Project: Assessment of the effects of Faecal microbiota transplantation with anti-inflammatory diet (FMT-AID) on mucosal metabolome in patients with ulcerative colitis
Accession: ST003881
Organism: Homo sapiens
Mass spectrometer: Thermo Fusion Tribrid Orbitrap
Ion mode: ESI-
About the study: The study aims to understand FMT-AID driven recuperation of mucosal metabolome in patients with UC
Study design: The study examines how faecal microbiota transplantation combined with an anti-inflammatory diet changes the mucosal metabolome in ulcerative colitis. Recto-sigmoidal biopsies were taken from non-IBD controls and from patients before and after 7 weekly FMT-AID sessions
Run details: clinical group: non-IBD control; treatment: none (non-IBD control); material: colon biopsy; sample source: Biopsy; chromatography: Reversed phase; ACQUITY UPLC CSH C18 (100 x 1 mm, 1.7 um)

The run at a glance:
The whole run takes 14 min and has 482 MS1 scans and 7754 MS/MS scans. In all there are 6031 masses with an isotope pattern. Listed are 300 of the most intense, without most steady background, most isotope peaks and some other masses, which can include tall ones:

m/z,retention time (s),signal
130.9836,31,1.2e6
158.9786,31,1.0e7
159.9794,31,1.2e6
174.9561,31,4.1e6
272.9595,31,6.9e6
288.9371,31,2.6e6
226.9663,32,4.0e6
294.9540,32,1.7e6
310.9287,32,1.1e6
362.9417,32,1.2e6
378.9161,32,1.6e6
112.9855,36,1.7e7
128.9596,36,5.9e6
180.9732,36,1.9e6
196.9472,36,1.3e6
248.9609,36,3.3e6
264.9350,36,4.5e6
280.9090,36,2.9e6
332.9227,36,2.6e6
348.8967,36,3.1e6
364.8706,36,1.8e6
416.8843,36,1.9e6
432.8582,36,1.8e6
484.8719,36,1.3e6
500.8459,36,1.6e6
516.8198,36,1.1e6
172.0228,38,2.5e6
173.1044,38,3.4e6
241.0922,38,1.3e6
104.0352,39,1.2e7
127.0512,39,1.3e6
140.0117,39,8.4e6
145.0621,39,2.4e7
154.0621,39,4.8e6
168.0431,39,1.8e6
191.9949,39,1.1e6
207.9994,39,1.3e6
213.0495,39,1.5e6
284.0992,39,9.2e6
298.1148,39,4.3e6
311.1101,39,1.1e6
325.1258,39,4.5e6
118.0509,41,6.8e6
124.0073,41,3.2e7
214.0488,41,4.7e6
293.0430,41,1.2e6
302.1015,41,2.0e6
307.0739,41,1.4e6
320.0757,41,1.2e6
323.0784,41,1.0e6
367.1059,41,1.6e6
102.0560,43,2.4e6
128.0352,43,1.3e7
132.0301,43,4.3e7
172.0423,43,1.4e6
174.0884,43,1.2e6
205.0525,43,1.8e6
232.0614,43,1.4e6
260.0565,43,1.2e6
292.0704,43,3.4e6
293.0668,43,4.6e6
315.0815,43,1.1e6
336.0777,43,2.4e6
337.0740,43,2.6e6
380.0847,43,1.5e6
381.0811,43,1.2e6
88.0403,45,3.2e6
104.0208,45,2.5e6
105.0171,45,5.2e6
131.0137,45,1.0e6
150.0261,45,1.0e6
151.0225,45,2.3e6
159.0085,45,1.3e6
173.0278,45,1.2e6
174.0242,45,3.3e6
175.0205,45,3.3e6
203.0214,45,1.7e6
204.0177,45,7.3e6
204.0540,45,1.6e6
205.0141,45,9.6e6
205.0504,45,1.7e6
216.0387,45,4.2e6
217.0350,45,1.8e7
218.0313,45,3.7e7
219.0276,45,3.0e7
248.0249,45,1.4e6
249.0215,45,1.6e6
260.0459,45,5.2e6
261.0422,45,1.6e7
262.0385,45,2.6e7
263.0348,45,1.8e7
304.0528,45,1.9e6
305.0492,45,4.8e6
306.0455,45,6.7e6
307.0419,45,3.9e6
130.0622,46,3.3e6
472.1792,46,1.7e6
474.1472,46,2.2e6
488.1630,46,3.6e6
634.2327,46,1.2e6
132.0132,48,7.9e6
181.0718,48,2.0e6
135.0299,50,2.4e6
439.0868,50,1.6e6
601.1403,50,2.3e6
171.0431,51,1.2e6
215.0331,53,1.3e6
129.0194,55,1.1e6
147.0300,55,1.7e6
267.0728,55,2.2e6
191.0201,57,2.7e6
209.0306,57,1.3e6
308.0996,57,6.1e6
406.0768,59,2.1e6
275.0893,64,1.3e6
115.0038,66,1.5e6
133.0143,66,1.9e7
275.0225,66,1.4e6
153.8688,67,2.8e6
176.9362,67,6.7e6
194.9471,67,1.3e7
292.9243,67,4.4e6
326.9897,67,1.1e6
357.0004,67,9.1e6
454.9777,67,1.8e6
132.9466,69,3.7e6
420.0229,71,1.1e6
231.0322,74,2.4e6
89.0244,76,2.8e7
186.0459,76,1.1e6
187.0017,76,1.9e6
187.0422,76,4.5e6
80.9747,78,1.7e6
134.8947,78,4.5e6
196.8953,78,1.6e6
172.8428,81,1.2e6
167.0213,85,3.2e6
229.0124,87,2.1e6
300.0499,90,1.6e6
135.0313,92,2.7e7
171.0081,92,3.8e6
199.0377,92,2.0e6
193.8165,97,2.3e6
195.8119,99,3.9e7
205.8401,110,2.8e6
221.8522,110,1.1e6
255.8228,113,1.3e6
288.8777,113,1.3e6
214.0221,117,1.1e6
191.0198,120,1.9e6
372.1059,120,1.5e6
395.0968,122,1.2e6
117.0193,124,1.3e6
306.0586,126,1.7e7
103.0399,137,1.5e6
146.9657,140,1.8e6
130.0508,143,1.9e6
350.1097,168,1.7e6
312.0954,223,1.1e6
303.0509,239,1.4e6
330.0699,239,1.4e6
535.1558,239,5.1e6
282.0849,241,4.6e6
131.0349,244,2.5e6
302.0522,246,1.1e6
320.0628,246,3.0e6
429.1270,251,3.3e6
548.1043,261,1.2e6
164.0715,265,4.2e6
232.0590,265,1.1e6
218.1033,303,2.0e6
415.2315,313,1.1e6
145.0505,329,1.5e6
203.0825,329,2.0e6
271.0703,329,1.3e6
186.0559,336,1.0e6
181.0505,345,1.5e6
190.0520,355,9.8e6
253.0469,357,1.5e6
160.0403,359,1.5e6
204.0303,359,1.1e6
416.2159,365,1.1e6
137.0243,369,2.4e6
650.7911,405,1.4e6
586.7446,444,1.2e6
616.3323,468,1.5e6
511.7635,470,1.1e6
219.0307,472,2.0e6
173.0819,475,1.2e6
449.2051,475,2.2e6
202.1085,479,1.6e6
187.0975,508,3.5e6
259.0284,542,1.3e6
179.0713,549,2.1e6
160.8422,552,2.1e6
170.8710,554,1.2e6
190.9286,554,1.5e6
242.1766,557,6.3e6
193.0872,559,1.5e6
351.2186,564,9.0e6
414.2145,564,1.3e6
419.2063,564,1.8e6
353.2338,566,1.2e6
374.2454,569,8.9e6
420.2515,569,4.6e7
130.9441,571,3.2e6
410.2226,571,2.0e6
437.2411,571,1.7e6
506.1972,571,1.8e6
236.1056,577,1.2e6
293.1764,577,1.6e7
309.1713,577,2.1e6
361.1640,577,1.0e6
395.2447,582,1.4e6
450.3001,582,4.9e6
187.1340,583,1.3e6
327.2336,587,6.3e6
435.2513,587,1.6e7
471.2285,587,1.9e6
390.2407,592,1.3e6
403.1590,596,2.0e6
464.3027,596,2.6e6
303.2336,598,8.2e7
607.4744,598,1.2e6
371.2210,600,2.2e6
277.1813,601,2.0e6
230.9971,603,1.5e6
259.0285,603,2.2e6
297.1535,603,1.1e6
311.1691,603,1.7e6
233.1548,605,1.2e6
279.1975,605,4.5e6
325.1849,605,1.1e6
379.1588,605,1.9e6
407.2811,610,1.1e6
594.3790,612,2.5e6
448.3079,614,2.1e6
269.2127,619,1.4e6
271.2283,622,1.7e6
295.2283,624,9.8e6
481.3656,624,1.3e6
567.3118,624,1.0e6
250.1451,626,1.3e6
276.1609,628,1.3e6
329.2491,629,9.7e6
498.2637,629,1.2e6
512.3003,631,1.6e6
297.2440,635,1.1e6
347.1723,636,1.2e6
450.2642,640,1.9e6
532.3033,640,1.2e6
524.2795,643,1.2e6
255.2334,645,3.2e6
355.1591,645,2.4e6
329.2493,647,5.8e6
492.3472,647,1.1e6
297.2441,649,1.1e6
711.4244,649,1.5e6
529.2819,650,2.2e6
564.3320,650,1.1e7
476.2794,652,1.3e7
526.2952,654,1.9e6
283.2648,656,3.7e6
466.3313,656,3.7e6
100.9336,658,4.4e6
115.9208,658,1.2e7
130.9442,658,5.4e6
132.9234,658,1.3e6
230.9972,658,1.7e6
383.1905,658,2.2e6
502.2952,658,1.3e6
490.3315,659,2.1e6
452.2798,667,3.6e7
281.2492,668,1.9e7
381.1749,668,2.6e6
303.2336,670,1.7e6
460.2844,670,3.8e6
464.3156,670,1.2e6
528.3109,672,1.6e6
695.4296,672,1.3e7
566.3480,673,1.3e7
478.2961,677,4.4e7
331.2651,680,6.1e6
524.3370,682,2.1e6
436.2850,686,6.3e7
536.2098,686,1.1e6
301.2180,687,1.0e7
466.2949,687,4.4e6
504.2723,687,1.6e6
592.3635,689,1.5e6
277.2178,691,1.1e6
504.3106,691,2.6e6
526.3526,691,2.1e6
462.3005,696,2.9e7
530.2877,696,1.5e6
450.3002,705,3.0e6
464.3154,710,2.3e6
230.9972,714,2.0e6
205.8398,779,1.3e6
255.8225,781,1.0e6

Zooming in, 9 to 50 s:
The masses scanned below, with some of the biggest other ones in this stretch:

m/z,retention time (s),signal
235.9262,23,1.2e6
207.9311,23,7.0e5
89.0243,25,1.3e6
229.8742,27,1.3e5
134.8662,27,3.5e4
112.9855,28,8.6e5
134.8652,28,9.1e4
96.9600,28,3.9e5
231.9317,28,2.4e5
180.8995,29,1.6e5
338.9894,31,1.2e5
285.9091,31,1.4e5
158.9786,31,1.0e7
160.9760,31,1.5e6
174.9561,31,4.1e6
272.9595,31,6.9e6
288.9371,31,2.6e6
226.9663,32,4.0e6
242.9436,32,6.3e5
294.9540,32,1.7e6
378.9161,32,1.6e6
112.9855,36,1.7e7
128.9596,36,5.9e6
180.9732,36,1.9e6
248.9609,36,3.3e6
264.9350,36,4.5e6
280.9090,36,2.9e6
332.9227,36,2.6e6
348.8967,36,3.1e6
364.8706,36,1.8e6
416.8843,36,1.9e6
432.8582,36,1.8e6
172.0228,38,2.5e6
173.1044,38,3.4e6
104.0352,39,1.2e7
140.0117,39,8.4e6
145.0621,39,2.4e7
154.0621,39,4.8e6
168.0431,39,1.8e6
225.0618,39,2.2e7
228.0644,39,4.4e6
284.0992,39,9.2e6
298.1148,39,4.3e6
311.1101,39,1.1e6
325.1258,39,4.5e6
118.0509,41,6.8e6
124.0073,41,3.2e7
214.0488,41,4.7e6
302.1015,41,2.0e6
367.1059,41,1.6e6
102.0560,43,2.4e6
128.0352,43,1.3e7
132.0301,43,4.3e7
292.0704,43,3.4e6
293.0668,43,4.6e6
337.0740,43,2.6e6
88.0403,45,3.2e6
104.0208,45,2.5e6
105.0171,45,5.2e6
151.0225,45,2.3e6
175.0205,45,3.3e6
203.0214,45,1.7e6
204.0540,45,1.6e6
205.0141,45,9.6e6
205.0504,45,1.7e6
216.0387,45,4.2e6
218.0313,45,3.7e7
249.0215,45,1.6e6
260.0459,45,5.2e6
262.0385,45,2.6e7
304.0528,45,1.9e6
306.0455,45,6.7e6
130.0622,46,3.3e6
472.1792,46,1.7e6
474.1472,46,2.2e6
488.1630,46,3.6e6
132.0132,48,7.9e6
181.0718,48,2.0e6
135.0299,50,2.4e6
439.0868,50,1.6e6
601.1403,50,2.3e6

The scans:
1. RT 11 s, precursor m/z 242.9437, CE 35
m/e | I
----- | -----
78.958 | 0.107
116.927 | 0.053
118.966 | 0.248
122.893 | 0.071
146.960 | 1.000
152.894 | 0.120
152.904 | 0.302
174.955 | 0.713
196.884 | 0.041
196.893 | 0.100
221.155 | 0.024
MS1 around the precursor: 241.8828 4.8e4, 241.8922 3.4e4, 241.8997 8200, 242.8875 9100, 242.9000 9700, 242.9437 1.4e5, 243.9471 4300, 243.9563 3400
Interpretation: Reads as inorganic or metal-containing ion.

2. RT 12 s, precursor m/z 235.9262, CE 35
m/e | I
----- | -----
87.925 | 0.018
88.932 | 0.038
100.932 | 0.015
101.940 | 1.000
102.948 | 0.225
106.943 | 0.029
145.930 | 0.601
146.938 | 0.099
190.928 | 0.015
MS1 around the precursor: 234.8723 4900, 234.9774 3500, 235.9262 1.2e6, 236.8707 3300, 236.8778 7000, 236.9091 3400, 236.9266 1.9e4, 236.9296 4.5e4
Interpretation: Reads as inorganic or metal-containing ion.

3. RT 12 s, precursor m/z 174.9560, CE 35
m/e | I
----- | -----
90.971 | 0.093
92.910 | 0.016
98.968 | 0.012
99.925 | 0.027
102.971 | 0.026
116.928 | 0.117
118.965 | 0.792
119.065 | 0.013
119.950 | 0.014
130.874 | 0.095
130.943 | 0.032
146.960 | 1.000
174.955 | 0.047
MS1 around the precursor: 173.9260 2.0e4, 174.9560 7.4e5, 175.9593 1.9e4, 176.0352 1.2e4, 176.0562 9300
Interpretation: Likely calcium adduct ion: CaC3H3O6-.

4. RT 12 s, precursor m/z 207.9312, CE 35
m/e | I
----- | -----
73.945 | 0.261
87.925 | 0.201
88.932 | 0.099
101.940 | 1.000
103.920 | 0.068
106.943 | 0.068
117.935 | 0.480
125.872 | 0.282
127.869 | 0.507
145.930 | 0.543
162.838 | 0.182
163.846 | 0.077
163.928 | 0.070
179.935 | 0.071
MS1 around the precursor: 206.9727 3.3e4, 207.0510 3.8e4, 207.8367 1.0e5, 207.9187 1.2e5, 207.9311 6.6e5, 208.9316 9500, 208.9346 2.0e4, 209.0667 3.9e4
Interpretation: Reads as inorganic or metal-containing ion.

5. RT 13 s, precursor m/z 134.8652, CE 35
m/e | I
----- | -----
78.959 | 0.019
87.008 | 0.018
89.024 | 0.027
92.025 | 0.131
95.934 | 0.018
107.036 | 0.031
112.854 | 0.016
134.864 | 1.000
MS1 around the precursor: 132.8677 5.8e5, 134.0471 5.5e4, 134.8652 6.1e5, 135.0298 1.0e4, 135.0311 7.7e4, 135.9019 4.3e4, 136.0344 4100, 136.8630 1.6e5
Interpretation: Not annotated.

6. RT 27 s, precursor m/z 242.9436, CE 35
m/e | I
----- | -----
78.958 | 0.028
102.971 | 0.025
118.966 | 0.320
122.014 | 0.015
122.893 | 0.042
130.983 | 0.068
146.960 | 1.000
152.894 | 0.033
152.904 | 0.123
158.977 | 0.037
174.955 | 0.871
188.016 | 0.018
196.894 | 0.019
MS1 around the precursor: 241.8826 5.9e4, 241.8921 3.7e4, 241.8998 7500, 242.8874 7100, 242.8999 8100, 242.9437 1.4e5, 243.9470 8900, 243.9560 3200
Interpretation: Reads as inorganic or metal-containing ion. A better scan would help confirm this.

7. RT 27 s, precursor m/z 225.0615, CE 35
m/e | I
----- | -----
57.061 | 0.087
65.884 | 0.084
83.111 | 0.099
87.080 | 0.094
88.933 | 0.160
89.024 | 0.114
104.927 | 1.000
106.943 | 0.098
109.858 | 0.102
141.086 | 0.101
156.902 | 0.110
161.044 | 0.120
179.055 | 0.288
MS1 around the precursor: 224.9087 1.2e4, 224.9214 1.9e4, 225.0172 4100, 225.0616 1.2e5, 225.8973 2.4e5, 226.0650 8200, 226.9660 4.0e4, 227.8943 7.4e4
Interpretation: Losses from the precursor: CH2O2 to 179.055, CH2O2 + H2O to 161.044. Ion formula C7H13O8-; adduct and structure open. Much of the strong signal is not assigned to this ion.

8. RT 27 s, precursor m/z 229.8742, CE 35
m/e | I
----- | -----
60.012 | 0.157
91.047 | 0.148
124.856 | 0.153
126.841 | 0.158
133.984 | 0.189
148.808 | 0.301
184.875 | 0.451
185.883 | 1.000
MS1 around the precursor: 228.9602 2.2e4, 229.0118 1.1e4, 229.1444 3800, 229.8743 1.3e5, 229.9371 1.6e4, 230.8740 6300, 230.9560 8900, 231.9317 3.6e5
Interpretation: Reads as inorganic or metal-containing ion. A better scan would help confirm this.

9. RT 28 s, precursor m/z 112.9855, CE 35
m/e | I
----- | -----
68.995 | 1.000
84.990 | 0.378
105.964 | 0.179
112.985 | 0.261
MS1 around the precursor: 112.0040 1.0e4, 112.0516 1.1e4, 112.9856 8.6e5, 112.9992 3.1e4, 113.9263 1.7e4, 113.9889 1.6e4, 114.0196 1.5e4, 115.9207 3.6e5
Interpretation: Losses from the precursor: CO to 84.990, CO2 to 68.995. Ion C2F3O2-, likely [M-H]- of C2HF3O2; structure open.
Chance of each structure for C2HF3O2 [M-H]-:
Trifluoroacetic acid, O=C(O)C(F)(F)F, p=0.41
2,2-difluoro-2-hydroxyacetyl fluoride, O=C(F)C(O)(F)F, p=0.17
other, p=0.42

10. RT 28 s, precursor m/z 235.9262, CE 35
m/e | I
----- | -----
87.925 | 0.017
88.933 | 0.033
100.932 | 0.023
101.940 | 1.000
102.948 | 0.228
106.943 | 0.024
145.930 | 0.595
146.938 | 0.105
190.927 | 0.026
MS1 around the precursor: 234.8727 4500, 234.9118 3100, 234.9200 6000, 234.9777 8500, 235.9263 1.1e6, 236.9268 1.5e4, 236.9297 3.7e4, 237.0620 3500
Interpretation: Reads as inorganic or metal-containing ion.

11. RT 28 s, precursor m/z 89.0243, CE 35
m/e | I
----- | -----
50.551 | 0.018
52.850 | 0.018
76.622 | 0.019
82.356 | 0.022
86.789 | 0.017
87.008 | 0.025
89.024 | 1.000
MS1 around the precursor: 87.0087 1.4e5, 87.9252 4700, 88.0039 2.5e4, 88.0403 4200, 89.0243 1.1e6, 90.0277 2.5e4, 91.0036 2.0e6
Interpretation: Ion formula C3H5O3-; adduct and structure open. A better scan would help confirm this.

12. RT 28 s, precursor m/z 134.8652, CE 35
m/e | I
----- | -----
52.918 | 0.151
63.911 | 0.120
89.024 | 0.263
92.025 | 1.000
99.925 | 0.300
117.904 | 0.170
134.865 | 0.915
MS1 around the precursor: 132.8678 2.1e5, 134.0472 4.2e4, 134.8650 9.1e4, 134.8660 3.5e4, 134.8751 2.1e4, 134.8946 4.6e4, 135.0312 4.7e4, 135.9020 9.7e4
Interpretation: Unassigned. The spectrum may be mixed.

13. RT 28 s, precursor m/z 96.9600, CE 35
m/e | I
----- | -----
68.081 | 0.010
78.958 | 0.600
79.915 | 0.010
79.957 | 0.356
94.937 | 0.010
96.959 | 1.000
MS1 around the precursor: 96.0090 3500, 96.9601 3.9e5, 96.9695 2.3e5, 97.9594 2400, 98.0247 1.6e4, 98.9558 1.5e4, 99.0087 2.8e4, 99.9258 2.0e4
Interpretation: Reads as inorganic or metal-containing ion.

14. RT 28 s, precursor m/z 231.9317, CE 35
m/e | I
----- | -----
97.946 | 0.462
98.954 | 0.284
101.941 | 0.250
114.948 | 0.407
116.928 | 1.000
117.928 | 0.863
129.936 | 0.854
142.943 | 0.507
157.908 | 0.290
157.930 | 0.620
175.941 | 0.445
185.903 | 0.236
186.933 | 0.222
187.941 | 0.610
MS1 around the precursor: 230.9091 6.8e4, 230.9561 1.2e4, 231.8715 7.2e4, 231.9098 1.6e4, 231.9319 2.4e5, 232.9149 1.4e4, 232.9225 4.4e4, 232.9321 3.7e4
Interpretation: Reads as inorganic or metal-containing ion.

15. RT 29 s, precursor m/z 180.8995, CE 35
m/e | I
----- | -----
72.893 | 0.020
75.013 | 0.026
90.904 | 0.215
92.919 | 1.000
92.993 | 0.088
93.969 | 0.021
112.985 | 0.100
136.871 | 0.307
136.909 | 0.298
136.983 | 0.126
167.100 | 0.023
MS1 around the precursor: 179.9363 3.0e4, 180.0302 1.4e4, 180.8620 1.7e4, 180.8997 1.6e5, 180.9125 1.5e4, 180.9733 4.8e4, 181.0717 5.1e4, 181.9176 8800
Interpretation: Reads as inorganic or metal-containing ion.

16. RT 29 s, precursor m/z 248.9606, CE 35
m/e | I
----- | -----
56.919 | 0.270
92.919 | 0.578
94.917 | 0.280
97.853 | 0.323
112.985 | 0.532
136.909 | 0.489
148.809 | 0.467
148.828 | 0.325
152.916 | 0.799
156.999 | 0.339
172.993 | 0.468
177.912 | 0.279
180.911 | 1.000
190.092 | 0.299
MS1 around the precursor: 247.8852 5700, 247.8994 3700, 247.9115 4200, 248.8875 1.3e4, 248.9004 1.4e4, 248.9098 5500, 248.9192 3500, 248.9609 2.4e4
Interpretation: Reads as inorganic or metal-containing ion. The spectrum may be mixed.

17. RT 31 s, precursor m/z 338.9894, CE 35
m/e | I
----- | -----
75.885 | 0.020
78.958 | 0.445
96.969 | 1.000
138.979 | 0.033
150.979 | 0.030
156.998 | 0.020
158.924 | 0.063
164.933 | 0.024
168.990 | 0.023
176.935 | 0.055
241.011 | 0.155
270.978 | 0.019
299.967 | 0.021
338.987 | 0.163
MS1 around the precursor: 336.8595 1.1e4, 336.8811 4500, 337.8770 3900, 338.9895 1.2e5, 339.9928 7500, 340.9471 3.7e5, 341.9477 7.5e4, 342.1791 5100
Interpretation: Ion C6H13O12P2-, likely [M-H]- of C6H14O12P2; structure open.

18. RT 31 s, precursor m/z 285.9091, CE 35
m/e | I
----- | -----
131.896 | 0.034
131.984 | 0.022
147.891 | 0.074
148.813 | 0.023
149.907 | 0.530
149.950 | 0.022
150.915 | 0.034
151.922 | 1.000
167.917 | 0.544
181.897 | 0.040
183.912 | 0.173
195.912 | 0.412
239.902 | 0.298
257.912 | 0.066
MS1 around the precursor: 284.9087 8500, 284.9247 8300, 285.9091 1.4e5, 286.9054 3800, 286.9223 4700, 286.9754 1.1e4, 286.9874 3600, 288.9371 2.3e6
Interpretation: Reads as inorganic or metal-containing ion.

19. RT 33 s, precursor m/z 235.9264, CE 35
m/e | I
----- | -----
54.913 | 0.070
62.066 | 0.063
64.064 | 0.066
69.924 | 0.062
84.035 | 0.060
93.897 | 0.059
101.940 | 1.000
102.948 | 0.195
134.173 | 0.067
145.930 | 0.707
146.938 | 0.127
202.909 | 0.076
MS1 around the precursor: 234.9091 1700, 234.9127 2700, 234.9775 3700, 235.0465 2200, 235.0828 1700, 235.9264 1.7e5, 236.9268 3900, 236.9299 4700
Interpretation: Reads as inorganic or metal-containing ion.

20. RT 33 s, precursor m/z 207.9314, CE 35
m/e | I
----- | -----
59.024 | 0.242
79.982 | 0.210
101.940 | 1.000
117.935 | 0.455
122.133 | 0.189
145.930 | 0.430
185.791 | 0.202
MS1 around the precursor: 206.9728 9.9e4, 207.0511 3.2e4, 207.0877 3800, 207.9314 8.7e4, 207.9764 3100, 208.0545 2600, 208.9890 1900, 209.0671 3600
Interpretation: Reads as inorganic or metal-containing ion.

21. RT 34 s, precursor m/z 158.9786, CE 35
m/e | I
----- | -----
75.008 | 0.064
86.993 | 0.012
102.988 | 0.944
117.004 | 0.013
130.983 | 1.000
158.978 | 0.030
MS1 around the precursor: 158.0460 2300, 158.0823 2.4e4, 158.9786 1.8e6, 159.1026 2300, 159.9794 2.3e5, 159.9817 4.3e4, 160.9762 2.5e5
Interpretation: Likely magnesium adduct ion: MgC3H3O6-.

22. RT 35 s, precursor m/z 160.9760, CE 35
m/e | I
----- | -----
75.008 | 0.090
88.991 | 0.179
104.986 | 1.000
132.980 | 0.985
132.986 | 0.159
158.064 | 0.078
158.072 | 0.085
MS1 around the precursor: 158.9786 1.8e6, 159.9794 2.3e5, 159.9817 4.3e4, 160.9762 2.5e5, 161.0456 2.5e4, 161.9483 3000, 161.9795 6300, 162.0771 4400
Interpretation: Reads as inorganic or metal-containing ion. A better scan would help confirm this.

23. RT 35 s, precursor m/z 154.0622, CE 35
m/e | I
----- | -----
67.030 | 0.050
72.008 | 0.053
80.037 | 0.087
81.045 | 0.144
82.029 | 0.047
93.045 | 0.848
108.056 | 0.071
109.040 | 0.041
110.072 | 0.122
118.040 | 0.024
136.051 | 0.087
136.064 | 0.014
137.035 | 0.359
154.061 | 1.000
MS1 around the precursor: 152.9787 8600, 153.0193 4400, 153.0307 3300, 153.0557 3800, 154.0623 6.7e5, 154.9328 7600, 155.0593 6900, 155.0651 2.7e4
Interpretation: Neutral formula C6H9N3O2 ([M-H]-); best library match histidine, SMILES O=C(O)C(N)Cc1cnc[nH]1.

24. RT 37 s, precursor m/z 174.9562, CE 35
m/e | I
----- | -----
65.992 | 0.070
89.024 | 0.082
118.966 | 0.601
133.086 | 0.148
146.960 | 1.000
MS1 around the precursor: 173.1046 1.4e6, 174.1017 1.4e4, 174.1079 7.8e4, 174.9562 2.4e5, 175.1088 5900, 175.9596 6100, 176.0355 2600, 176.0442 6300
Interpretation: Reads as inorganic or metal-containing ion.

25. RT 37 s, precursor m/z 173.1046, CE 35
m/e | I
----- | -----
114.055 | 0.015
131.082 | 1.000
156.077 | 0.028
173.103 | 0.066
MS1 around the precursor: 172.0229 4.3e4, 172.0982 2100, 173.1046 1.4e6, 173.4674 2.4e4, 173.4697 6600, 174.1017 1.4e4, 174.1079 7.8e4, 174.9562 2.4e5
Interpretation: Arginine, NC(N)=NCCCC(N)C(=O)O; C6H14N4O2, [M-H]-. No standard was run.
Chance of each structure for C6H14N4O2 [M-H]-:
Arginine, NC(N)=NCCCC(N)C(=O)O, p=0.92
other, p=0.08

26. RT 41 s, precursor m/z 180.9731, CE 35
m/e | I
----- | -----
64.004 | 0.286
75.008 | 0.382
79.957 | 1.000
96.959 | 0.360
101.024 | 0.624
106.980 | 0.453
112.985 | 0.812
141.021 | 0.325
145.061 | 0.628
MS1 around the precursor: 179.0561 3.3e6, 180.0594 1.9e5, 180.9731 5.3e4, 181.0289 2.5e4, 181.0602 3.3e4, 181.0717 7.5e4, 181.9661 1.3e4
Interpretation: Reads as inorganic or metal-containing ion. The spectrum may be mixed.

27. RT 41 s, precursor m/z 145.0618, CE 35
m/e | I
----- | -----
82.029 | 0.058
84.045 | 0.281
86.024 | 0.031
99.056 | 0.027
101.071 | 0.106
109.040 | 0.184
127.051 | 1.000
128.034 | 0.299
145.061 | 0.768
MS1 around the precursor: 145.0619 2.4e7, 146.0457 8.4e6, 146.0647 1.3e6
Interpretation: Ion formula C5H9N2O3-; adduct and structure open. Likely class: Carboxylic acids and derivatives.

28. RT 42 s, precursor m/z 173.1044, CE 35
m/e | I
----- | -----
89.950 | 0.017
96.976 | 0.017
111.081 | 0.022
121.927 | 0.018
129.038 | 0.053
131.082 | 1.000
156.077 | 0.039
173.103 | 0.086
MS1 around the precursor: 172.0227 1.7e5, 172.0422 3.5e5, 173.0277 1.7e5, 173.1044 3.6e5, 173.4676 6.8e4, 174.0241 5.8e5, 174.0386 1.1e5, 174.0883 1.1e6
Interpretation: Ion formula C6H13N4O2-; adduct and structure open. Likely class: Carboxylic acids and derivatives.

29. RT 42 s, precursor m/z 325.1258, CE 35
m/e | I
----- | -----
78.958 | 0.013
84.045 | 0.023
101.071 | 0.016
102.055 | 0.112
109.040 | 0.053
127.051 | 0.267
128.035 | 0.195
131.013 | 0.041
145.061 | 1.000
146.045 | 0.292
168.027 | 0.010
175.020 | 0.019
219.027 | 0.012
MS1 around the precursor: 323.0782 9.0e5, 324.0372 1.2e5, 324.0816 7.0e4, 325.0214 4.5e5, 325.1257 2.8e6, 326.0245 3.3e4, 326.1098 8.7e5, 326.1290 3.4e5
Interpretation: Precursor ion composition C11H21N2O9-; no structure assigned.

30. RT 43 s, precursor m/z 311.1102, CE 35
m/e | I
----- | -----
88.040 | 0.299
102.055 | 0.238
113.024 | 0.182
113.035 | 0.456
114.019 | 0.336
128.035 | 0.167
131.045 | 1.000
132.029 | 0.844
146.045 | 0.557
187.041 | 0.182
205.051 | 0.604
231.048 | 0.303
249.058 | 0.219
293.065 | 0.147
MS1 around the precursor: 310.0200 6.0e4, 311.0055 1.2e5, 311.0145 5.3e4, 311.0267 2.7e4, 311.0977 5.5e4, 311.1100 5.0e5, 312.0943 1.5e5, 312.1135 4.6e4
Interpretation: Losses from the precursor: C6H12O6 to 131.045.

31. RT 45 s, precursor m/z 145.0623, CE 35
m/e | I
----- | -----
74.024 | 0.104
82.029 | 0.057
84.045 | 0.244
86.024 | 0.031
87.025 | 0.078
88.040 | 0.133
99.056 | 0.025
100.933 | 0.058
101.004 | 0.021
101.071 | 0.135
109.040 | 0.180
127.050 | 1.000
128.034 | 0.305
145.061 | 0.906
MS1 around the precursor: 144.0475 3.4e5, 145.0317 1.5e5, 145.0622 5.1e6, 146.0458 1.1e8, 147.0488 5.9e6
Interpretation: [M-H]-, C5H10N2O3, NC(=O)CCC(N)C(=O)O, Glutamine [level 2] Alternative with the same formula: Ala-gly (CC(N)C(=O)NCC(=O)O).

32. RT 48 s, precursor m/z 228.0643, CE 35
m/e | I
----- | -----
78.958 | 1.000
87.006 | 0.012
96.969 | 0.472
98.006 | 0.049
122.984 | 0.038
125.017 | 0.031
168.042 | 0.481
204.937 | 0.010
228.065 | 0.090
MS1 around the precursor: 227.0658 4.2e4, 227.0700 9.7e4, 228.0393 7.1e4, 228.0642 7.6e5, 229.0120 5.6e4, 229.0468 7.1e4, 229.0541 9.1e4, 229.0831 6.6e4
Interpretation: Ion formula C6H15NO6P-; adduct and structure open.

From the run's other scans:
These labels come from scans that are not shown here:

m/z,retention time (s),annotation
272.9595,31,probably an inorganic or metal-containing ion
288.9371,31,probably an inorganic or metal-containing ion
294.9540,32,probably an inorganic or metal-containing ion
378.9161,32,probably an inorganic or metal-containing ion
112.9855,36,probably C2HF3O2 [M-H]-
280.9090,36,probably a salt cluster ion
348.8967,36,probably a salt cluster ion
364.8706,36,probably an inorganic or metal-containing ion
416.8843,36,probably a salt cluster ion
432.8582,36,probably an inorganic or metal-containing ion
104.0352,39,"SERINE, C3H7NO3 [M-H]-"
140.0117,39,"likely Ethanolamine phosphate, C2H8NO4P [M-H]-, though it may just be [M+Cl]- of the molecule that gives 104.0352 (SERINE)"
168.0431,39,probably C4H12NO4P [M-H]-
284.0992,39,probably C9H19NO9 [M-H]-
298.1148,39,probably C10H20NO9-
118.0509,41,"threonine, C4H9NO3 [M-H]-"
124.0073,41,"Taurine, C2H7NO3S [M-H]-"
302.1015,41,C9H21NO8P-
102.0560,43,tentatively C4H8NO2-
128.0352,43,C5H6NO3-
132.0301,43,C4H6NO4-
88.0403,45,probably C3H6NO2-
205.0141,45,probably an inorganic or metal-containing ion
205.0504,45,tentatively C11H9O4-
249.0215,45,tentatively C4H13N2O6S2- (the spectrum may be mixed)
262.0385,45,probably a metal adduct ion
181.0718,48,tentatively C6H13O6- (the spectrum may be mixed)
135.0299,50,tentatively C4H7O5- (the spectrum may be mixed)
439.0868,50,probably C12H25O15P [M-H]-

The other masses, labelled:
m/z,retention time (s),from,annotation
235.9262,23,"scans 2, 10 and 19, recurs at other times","probably an inorganic or metal-containing ion (perhaps background, or a peak's tail)"
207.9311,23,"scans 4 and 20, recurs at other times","probably an inorganic or metal-containing ion (perhaps background, or a peak's tail)"
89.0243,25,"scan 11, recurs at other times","probably C3H5O3- (perhaps background, or a peak's tail)"
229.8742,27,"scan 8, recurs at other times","probably an inorganic or metal-containing ion (perhaps background, or a peak's tail)"
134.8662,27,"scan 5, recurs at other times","unlabelled (perhaps background, or a peak's tail)"
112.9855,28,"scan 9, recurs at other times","probably C2HF3O2 [M-H]- (perhaps background, or a peak's tail)"
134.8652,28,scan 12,unlabelled
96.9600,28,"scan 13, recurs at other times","probably an inorganic or metal-containing ion (perhaps background, or a peak's tail)"
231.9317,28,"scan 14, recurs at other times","probably an inorganic or metal-containing ion (perhaps background, or a peak's tail)"
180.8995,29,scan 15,probably an inorganic or metal-containing ion
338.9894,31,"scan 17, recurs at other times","probably C6H14O12P2 [M-H]- (perhaps background, or a peak's tail)"
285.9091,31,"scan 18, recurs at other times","probably an inorganic or metal-containing ion (perhaps background, or a peak's tail)"
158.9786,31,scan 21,probably a magnesium adduct ion
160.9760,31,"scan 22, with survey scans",probably an isotope peak of 158.9786
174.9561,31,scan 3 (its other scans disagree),probably a calcium adduct ion
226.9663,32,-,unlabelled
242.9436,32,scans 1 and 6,probably an inorganic or metal-containing ion
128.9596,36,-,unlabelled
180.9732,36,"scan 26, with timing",probably [M-H+HCOONa]- of the molecule that gives 112.9855 (C2HF3O2)
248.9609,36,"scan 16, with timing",probably [2M+Na-2H]- of the molecule that gives 112.9855 (C2HF3O2)
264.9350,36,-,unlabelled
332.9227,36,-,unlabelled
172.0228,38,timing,probably [M-H+HCOONa]- of the molecule that gives 104.0352 (SERINE)
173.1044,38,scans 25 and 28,"Arginine, C6H14N4O2 [M-H]-"
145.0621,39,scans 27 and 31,"putatively Glutamine or an isomer, C5H10N2O3 [M-H]-"
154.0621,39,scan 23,"putatively histidine, C6H9N3O2 [M-H]-"
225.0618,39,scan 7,probably C7H13O8- (the spectrum may be mixed)
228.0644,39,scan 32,C6H15NO6P-
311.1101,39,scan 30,unlabelled
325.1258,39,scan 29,C11H21N2O9-
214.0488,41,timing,probably [M+HCOO]- of the molecule that gives 168.0431 (C4H12NO4P)
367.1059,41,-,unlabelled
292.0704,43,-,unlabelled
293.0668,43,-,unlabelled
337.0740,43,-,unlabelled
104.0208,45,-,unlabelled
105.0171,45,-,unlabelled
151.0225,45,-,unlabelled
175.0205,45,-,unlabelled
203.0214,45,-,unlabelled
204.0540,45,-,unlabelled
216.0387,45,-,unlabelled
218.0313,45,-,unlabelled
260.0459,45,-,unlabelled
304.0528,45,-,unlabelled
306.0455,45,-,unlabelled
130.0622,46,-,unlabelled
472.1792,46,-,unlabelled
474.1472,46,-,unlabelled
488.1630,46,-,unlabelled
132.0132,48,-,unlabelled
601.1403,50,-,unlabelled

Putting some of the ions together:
- At 36 s, 3 masses probably come from one molecule, C2HF3O2: 112.9855 [M-H]-, 180.9732 [M-H+HCOONa]- and 248.9609 [2M+Na-2H]-.
- At 39 s, 2 masses probably come from one molecule, SERINE (C3H7NO3): 104.0352 [M-H]- and 172.0228 [M-H+HCOONa]-.
- At 39 s, 2 masses probably come from one molecule, C4H12NO4P: 168.0431 [M-H]- and 214.0488 [M+HCOO]-.